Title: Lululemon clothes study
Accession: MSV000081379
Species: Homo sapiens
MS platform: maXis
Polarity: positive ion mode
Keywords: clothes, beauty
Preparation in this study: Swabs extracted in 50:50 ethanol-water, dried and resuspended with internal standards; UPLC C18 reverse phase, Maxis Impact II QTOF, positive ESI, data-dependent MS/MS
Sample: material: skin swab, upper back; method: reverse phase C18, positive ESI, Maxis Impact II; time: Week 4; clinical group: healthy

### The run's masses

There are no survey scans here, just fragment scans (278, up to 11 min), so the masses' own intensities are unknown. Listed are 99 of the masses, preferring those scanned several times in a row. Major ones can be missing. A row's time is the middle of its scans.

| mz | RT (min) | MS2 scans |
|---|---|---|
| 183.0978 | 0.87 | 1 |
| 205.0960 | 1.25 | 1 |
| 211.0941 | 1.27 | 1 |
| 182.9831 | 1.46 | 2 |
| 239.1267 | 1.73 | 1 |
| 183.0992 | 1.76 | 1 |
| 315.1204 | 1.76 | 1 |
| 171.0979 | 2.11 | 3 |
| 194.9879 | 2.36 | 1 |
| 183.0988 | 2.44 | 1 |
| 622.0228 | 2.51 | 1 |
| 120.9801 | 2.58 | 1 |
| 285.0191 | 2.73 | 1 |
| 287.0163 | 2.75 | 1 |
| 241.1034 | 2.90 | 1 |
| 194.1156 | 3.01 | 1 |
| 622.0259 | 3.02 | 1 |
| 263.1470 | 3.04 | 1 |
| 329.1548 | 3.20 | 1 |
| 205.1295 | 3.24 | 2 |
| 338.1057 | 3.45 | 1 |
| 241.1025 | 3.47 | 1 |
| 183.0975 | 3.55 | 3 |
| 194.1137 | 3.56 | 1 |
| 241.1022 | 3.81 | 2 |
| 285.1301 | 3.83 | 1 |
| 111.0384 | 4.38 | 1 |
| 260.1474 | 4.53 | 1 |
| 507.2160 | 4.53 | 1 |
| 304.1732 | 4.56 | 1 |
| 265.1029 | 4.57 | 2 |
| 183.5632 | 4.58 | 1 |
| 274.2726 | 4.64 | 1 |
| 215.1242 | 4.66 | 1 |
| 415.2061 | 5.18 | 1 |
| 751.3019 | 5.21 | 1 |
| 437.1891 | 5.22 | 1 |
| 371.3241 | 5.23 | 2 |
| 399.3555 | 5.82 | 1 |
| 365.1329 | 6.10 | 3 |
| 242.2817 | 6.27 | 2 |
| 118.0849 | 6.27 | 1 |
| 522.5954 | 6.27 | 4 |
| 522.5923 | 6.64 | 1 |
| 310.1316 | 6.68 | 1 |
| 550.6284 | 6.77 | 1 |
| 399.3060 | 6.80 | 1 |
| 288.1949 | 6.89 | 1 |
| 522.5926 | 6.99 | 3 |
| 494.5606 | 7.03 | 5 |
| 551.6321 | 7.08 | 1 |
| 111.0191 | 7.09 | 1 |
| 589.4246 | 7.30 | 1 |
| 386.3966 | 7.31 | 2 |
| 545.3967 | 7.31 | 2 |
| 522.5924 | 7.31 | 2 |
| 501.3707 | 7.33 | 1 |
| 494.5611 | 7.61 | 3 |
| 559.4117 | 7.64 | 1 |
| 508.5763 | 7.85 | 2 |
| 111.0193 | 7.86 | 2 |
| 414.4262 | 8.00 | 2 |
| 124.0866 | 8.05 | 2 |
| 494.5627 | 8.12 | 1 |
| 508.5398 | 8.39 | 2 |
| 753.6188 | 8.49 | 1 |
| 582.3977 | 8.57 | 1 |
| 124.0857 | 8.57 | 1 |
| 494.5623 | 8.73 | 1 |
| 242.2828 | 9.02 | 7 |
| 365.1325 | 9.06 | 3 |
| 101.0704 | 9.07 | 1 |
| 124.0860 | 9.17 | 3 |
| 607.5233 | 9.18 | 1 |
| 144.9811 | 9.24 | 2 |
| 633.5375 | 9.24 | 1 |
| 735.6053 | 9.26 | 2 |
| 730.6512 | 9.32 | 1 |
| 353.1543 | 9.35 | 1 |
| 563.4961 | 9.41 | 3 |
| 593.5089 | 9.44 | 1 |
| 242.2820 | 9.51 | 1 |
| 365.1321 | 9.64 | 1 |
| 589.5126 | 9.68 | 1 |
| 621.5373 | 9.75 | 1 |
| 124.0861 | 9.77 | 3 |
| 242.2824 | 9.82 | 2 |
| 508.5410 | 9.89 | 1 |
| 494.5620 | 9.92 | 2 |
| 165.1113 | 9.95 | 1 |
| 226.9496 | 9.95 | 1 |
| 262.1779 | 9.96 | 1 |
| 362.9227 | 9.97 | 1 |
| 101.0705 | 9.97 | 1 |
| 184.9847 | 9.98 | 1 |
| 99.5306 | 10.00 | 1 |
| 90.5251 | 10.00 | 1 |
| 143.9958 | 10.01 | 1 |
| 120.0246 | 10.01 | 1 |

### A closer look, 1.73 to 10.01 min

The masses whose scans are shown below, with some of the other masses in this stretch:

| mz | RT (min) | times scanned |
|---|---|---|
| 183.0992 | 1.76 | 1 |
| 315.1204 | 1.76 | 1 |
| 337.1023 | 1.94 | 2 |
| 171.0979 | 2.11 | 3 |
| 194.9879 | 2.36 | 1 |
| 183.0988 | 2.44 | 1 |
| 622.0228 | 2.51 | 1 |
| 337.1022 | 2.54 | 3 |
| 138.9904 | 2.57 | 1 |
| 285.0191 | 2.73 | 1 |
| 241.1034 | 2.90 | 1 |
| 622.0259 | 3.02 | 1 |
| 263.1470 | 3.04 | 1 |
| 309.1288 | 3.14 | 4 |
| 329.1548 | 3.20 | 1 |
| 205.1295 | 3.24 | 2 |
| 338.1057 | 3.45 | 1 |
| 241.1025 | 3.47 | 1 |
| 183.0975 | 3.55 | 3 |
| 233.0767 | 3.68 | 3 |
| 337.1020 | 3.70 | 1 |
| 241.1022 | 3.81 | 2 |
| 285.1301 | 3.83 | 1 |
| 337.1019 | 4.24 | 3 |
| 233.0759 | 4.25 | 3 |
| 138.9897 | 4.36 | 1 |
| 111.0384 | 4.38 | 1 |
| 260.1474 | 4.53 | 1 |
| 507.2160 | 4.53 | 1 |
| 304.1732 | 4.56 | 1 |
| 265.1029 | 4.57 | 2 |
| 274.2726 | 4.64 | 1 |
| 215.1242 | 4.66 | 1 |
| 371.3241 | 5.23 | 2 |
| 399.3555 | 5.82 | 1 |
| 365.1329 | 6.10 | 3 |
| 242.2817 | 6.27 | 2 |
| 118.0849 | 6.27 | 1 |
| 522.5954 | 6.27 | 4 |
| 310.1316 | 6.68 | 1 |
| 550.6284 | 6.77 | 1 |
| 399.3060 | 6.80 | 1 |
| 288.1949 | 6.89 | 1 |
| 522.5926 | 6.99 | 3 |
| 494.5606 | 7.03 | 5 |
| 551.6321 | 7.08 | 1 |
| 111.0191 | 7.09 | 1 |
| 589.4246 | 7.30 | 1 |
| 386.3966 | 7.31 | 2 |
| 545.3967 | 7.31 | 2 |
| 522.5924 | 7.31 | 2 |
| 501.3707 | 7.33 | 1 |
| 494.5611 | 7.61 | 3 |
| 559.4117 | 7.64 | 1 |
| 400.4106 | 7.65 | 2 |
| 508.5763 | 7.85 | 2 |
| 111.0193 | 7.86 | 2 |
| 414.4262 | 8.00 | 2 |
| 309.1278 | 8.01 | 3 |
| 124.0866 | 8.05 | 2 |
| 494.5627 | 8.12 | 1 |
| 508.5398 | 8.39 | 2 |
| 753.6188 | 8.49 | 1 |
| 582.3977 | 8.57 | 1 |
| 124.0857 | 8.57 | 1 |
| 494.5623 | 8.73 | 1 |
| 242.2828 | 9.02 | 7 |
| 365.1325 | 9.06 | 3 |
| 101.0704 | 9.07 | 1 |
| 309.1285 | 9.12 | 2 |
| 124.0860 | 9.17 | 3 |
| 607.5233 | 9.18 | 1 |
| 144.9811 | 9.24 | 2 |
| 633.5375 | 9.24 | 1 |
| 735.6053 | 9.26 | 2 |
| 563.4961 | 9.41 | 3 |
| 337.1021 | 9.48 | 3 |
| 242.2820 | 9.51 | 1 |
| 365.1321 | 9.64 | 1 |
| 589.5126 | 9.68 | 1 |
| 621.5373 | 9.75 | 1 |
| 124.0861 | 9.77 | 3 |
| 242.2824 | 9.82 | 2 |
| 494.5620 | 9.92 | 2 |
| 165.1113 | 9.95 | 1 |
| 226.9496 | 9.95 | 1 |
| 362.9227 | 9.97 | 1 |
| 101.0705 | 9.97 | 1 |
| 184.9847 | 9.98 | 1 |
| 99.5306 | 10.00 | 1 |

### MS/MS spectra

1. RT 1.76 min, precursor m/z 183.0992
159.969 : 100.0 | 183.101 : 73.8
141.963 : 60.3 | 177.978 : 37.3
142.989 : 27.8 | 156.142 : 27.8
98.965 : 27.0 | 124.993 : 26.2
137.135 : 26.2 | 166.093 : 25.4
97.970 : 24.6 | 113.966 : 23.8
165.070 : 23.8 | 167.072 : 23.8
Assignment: Best ion formula, uncertain: C10H15O3+. A better scan would help confirm this. Much of the strong signal is not assigned to this ion.

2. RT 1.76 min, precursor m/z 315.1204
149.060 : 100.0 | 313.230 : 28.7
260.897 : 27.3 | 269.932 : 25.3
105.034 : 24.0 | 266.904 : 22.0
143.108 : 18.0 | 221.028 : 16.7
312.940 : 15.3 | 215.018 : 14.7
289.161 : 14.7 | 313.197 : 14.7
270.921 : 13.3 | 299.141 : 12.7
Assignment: Likely Diethylene glycol dibenzoate, O=C(OCCOCCOC(=O)c1ccccc1)c1ccccc1 (C18H18O5, [M+H]+). Much of the strong signal is not assigned to this ion.

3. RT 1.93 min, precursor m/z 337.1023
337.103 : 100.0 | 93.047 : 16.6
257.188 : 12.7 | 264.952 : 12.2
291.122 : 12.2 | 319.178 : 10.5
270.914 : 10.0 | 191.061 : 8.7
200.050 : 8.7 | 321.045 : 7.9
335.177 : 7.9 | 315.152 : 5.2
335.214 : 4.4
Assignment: Best ion formula, uncertain: C18H18NaO5+. This ion alone may not settle the call.

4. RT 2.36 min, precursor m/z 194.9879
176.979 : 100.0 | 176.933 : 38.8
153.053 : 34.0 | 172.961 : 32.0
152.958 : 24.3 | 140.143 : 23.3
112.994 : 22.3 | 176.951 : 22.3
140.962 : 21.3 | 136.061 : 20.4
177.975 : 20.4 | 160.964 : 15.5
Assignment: Losses from the precursor: H2O to 176.979. No formula scored well. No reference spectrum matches.

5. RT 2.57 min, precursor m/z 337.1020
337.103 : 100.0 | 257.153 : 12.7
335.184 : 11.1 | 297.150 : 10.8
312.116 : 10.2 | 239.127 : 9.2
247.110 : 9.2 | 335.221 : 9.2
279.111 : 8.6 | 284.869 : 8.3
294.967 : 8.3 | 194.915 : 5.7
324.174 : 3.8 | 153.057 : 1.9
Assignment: Best ion formula, uncertain: C18H18NaO5+. This ion alone may not settle the call.

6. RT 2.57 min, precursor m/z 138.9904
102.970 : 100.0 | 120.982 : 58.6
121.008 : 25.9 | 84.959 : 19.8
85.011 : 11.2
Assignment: Likely calcium adduct ion: CaCH7O5+.

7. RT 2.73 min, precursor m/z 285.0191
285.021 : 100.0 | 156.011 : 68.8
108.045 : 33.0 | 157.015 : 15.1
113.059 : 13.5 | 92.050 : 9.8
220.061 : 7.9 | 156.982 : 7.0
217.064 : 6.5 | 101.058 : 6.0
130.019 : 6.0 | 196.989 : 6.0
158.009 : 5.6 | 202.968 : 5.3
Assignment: Tentatively Sulfaclozine, Nc1ccc(S(=O)(=O)Nc2cncc(Cl)n2)cc1 (C10H9ClN4O2S, [M+H]+). Likely class: Benzene and substituted derivatives.
Structure candidates for C10H9ClN4O2S [M+H]+, most likely first:
- Sulfaclozine, Nc1ccc(S(=O)(=O)Nc2cncc(Cl)n2)cc1: 58%
- Sulfachloropyridazine, Nc1ccc(S(=O)(=O)Nc2ccc(Cl)nn2)cc1: 29%
- sulfachlorpyrazine, Nc1ccc(S(=O)(=O)Nc2cnc(Cl)cn2)cc1: 4%
- other: 9%
Assigned peaks:
- 285.021: precursor
- 202.968: C6H4ClN2O2S+
- 156.011: C6H6NO2S+
- 113.059: C6H9O2+
- 108.045: C6H6NO+
- 92.050: C6H6N+

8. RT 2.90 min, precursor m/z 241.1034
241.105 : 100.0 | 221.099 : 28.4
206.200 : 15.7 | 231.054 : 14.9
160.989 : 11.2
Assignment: Best ion formula, uncertain: C10H18NaO5+. This ion alone may not settle the call.

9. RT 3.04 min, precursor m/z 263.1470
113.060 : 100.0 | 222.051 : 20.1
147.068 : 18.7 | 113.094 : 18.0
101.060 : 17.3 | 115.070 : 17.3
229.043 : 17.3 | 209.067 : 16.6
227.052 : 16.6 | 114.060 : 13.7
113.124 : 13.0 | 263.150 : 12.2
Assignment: Composition C12H23O6+; not identified further. A better scan would help confirm this.

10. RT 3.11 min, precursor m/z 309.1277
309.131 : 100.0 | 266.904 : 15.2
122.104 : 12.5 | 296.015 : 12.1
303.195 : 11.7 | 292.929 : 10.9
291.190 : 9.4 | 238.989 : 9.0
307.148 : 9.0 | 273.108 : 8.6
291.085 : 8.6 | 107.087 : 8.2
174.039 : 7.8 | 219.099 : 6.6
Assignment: Losses from the precursor: 2 H2O to 273.108. No formula scored well. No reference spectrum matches.

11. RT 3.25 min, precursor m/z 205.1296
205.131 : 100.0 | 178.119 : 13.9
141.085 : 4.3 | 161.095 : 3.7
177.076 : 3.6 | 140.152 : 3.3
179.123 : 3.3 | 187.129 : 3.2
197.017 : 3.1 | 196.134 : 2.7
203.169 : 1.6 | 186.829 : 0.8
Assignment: Best ion formula, uncertain: C10H18N2NaO+. A better scan would help confirm this.

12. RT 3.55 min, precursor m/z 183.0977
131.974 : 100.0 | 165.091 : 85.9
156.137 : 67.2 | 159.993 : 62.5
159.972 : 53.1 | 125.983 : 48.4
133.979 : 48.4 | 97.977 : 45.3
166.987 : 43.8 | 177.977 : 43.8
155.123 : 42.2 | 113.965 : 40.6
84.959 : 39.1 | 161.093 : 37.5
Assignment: Reads as inorganic or metal-containing ion. A better scan would help confirm this.

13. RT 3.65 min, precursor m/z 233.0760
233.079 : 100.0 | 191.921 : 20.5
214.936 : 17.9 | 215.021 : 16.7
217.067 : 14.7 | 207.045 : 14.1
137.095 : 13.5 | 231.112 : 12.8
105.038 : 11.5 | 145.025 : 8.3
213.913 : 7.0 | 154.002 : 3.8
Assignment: Best ion formula, uncertain: C11H14NaO4+. This ion alone may not settle the call.

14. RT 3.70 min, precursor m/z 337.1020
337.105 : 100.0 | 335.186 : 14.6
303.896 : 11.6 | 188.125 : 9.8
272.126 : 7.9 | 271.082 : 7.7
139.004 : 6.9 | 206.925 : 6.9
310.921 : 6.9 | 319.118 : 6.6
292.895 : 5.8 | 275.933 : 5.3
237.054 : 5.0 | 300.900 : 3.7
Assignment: Best ion formula, uncertain: C18H18NaO5+. This ion alone may not settle the call.

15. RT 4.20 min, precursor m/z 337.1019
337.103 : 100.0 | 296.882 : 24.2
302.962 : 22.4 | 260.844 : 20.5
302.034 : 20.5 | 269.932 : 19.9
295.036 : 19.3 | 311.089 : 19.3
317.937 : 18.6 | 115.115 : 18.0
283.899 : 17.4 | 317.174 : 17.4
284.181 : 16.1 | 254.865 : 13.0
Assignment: Best ion formula, uncertain: C18H18NaO5+. This ion alone may not settle the call. Much of the strong signal is not assigned to this ion.

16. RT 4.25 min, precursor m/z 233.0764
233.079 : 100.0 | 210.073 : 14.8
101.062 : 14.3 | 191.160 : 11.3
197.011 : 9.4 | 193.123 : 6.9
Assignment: Best ion formula, uncertain: C11H14NaO4+. A better scan would help confirm this.

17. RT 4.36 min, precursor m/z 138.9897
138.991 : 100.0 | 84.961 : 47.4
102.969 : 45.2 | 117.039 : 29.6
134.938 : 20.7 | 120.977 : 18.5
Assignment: Reads as inorganic or metal-containing ion.

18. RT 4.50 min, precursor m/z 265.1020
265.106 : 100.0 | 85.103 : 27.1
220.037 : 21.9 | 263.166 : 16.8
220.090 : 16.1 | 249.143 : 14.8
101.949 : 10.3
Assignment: Best ion formula, uncertain: C12H18NaO5+. This ion alone may not settle the call.

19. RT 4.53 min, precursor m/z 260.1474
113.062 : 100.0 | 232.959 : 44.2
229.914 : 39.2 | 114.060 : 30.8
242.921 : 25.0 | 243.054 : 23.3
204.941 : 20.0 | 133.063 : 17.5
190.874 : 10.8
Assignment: Best ion formula, uncertain: C12H22NO5+. A better scan would help confirm this. Much of the strong signal is not assigned to this ion.

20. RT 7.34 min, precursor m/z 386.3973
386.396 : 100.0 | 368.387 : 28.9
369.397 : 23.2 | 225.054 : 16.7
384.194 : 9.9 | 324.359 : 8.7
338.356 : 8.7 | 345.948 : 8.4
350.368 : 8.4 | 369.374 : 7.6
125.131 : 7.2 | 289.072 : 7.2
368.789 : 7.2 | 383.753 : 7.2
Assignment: Best ion formula, uncertain: C24H52NO2+.

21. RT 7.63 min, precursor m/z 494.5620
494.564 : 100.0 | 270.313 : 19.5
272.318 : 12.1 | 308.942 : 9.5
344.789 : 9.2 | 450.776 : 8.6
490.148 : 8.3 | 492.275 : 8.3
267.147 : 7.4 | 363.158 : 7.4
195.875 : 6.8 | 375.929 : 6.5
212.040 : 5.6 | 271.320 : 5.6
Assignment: Best ion formula, uncertain: C34H72N+. A better scan would help confirm this.

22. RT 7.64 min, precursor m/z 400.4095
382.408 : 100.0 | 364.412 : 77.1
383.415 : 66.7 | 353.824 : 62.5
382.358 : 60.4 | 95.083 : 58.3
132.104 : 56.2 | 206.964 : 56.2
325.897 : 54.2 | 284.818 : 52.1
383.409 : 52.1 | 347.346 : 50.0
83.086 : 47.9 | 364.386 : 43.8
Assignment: Losses from the precursor: 2 H2O to 364.386. No formula scored well. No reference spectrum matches.

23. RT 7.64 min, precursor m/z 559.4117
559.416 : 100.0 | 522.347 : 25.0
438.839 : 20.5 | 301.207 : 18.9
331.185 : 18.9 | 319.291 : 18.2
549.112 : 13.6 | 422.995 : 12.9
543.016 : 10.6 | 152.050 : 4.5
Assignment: Composition C29H60NaO8+; not identified further. This ion alone may not settle the call.

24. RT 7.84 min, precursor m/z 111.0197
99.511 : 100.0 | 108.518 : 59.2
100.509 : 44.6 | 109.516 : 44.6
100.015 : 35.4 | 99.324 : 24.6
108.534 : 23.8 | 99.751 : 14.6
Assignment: Best ion formula, uncertain: C2H8O3P+. A better scan would help confirm this. Much of the strong signal is not assigned to this ion.

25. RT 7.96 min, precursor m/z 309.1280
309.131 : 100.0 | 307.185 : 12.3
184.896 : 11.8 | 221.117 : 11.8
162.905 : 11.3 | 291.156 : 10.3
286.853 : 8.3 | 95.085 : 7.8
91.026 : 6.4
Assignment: Best ion formula, uncertain: C14H22NaO6+. This ion alone may not settle the call.

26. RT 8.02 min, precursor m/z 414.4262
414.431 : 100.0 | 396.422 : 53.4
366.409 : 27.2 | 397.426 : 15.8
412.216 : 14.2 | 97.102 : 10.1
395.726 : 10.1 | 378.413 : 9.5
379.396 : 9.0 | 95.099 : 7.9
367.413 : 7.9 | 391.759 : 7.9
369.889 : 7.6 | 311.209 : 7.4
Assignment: Best ion formula, uncertain: C26H56NO2+. A better scan would help confirm this.

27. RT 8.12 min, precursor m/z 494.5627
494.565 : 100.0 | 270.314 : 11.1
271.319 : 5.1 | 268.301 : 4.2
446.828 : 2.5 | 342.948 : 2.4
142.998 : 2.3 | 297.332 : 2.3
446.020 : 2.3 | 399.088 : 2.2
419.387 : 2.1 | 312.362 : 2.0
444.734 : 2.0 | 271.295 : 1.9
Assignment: Best ion formula, uncertain: C34H72N+. A better scan would help confirm this.

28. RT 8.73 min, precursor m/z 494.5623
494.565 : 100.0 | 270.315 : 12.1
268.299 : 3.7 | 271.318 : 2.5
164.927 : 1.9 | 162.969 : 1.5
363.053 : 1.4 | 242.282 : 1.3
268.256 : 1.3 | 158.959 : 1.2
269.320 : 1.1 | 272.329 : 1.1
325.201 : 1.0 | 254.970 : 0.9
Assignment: [M]+ of C34H72N; a weak lead is Dihexadecyldimethylammonium, CCCCCCCCCCCCCCCC[N+](C)(C)CCCCCCCCCCCCCCCC or something close to it.
Structure candidates for C34H72N [M]+, most likely first:
- Dihexadecyldimethylammonium, CCCCCCCCCCCCCCCC[N+](C)(C)CCCCCCCCCCCCCCCC: 32%
- other: 68%
Assigned peaks:
- 494.565: precursor
- 270.315: C18H40N+
- 269.320: C19H41+
- 268.299: C18H38N+
- 242.282: C16H36N+

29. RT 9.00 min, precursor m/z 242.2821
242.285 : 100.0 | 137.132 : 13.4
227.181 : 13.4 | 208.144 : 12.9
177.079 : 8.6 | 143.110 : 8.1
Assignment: Best ion formula, uncertain: C16H36N+. A better scan would help confirm this.

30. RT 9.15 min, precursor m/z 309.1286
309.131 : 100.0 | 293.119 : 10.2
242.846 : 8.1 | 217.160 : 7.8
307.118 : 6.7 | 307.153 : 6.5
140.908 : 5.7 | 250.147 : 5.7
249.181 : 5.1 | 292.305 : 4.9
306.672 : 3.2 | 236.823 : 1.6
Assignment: Best ion formula, uncertain: C14H22NaO6+. This ion alone may not settle the call.

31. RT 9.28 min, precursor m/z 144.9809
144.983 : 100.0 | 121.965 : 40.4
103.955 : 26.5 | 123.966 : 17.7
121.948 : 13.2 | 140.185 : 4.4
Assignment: Reads as inorganic or metal-containing ion. A better scan would help confirm this.

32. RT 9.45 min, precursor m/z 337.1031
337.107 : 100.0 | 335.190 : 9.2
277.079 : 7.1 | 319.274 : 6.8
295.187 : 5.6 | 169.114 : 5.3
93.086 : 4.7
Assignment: Best ion formula, uncertain: C18H18NaO5+. This ion alone may not settle the call.

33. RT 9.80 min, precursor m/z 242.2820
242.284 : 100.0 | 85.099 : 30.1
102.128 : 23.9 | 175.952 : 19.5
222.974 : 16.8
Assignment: Best ion formula, uncertain: C16H36N+.

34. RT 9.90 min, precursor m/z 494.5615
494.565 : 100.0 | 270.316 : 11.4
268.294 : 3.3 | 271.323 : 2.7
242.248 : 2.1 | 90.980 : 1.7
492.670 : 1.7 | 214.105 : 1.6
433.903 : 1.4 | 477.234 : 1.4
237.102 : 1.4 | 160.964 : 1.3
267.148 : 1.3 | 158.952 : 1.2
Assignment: Best ion formula, uncertain: C34H72N+. A better scan would help confirm this.

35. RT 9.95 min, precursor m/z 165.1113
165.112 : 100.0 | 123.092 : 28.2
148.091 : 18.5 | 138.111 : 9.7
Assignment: Ion C8H13N4+, likely [M+H]+ of C8H12N4; structure open. A better scan would help confirm this.
Structure candidates for C8H12N4 [M+H]+, most likely first:
- 5-ethanimidoyl-2,6-dimethylpyrimidin-4-amine, CC(=N)c1c(C)nc(C)nc1N: 7%
- N'-(4,6-dimethylpyrimidin-2-yl)ethanimidamide, CC(N)=Nc1nc(C)cc(C)n1: 4%
- N-cyclopropyl-4,6-dimethyl-1,3,5-triazin-2-amine, Cc1nc(C)nc(NC2CC2)n1: 3%
- other: 86%
Assigned peaks:
- 165.112: precursor
- 123.092: C7H11N2+

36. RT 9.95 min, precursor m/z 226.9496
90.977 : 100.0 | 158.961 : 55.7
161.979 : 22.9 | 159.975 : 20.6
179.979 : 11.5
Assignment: Reads as salt cluster ion. A better scan would help confirm this.

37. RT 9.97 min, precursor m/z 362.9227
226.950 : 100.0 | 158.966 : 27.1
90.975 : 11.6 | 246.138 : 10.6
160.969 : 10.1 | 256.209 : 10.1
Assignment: Reads as salt cluster ion.

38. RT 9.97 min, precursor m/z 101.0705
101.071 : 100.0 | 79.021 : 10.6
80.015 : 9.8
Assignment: Best ion formula, uncertain: C4H9N2O+. A better scan would help confirm this.

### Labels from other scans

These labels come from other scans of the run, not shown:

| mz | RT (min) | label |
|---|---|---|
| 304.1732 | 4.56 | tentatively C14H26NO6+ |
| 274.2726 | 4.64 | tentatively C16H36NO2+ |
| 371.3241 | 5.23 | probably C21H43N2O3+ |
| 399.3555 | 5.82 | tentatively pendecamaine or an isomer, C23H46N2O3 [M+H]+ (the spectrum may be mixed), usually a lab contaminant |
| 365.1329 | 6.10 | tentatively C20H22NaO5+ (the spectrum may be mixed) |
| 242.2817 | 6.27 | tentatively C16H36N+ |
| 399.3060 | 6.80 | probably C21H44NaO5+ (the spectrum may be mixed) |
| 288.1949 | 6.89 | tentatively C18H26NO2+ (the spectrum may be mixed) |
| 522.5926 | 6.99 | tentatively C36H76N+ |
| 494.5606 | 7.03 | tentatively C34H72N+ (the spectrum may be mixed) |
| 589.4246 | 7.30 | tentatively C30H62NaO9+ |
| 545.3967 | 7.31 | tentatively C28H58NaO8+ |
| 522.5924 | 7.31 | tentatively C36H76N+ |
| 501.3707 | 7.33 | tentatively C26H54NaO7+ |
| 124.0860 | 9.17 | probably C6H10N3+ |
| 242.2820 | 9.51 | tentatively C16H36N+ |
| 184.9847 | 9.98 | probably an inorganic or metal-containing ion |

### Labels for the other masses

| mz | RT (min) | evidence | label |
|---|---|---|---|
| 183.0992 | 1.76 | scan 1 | tentatively C10H15O3+ (the spectrum may be mixed) |
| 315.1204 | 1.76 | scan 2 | likely Diethylene glycol dibenzoate, C18H18O5 [M+H]+ (the spectrum may be mixed), usually a lab contaminant |
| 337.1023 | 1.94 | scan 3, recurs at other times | tentatively C18H18NaO5+ (perhaps background, or a peak's tail) |
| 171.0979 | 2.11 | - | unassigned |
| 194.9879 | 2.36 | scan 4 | unassigned |
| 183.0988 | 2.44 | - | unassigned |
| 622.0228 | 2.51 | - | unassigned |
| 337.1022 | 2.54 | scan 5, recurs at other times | tentatively C18H18NaO5+ (perhaps background, or a peak's tail) |
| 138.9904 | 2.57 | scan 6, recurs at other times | probably a calcium adduct ion (perhaps background, or a peak's tail) |
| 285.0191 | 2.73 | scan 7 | tentatively Sulfaclozine, C10H9ClN4O2S [M+H]+, often an added standard |
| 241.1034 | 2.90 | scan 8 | tentatively C10H18NaO5+ |
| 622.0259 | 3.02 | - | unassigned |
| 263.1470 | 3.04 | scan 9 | probably C12H23O6+ |
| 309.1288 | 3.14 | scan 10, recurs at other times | unassigned (perhaps background, or a peak's tail) |
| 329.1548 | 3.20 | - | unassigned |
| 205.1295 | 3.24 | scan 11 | tentatively C10H18N2NaO+ |
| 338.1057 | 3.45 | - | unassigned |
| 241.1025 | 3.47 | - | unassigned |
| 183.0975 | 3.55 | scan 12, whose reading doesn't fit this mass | unassigned |
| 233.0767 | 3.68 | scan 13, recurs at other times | tentatively C11H14NaO4+ (perhaps background, or a peak's tail) |
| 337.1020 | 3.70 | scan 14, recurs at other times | tentatively C18H18NaO5+ (perhaps background, or a peak's tail) |
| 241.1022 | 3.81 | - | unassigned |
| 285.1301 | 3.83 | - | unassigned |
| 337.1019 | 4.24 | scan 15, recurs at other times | tentatively C18H18NaO5+ (the spectrum may be mixed) (perhaps background, or a peak's tail) |
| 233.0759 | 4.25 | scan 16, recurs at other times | tentatively C11H14NaO4+ (perhaps background, or a peak's tail) |
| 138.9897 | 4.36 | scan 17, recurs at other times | probably an inorganic or metal-containing ion (perhaps background, or a peak's tail) |
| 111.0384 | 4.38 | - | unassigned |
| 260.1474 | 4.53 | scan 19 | tentatively C12H22NO5+ (the spectrum may be mixed) |
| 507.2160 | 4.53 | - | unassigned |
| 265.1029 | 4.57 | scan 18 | tentatively C12H18NaO5+ |
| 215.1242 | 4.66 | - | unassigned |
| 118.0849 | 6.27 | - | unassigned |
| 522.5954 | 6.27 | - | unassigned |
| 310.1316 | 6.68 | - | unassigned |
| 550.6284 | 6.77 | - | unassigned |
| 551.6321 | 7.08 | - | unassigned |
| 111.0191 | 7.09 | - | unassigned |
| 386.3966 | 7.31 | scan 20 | tentatively C24H52NO2+ |
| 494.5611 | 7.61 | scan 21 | tentatively C34H72N+ |
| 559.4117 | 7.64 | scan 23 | probably C29H60NaO8+ |
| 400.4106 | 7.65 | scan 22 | unassigned |
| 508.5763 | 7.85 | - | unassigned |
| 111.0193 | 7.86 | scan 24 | tentatively C2H8O3P+ (the spectrum may be mixed) |
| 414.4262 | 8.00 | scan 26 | tentatively C26H56NO2+ |
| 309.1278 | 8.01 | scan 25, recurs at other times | tentatively C14H22NaO6+ (perhaps background, or a peak's tail) |
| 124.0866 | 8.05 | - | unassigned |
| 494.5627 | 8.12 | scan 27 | tentatively C34H72N+ |
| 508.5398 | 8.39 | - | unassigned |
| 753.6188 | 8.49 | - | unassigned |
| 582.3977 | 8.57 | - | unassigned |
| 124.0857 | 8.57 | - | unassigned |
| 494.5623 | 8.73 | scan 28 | tentatively Dihexadecyldimethylammonium or an isomer, C34H72N [M]+, usually a lab contaminant |
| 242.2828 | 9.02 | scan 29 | tentatively C16H36N+ |
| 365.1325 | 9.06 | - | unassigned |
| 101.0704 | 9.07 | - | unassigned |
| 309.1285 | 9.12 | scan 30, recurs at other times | tentatively C14H22NaO6+ (perhaps background, or a peak's tail) |
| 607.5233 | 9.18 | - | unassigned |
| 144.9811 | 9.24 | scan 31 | probably an inorganic or metal-containing ion |
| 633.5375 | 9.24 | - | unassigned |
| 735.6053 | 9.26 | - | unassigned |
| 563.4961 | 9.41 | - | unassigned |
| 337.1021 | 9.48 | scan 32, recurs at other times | tentatively C18H18NaO5+ (perhaps background, or a peak's tail) |
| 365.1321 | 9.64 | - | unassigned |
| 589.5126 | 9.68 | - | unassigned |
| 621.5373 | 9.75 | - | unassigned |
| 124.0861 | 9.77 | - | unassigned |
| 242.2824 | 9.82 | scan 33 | tentatively C16H36N+ |
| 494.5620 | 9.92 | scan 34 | tentatively C34H72N+ |
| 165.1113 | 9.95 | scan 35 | probably C8H12N4 [M+H]+ |
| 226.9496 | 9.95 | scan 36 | probably a salt cluster ion |
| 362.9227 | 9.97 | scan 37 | probably a salt cluster ion |
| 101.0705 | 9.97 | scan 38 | tentatively C4H9N2O+ |
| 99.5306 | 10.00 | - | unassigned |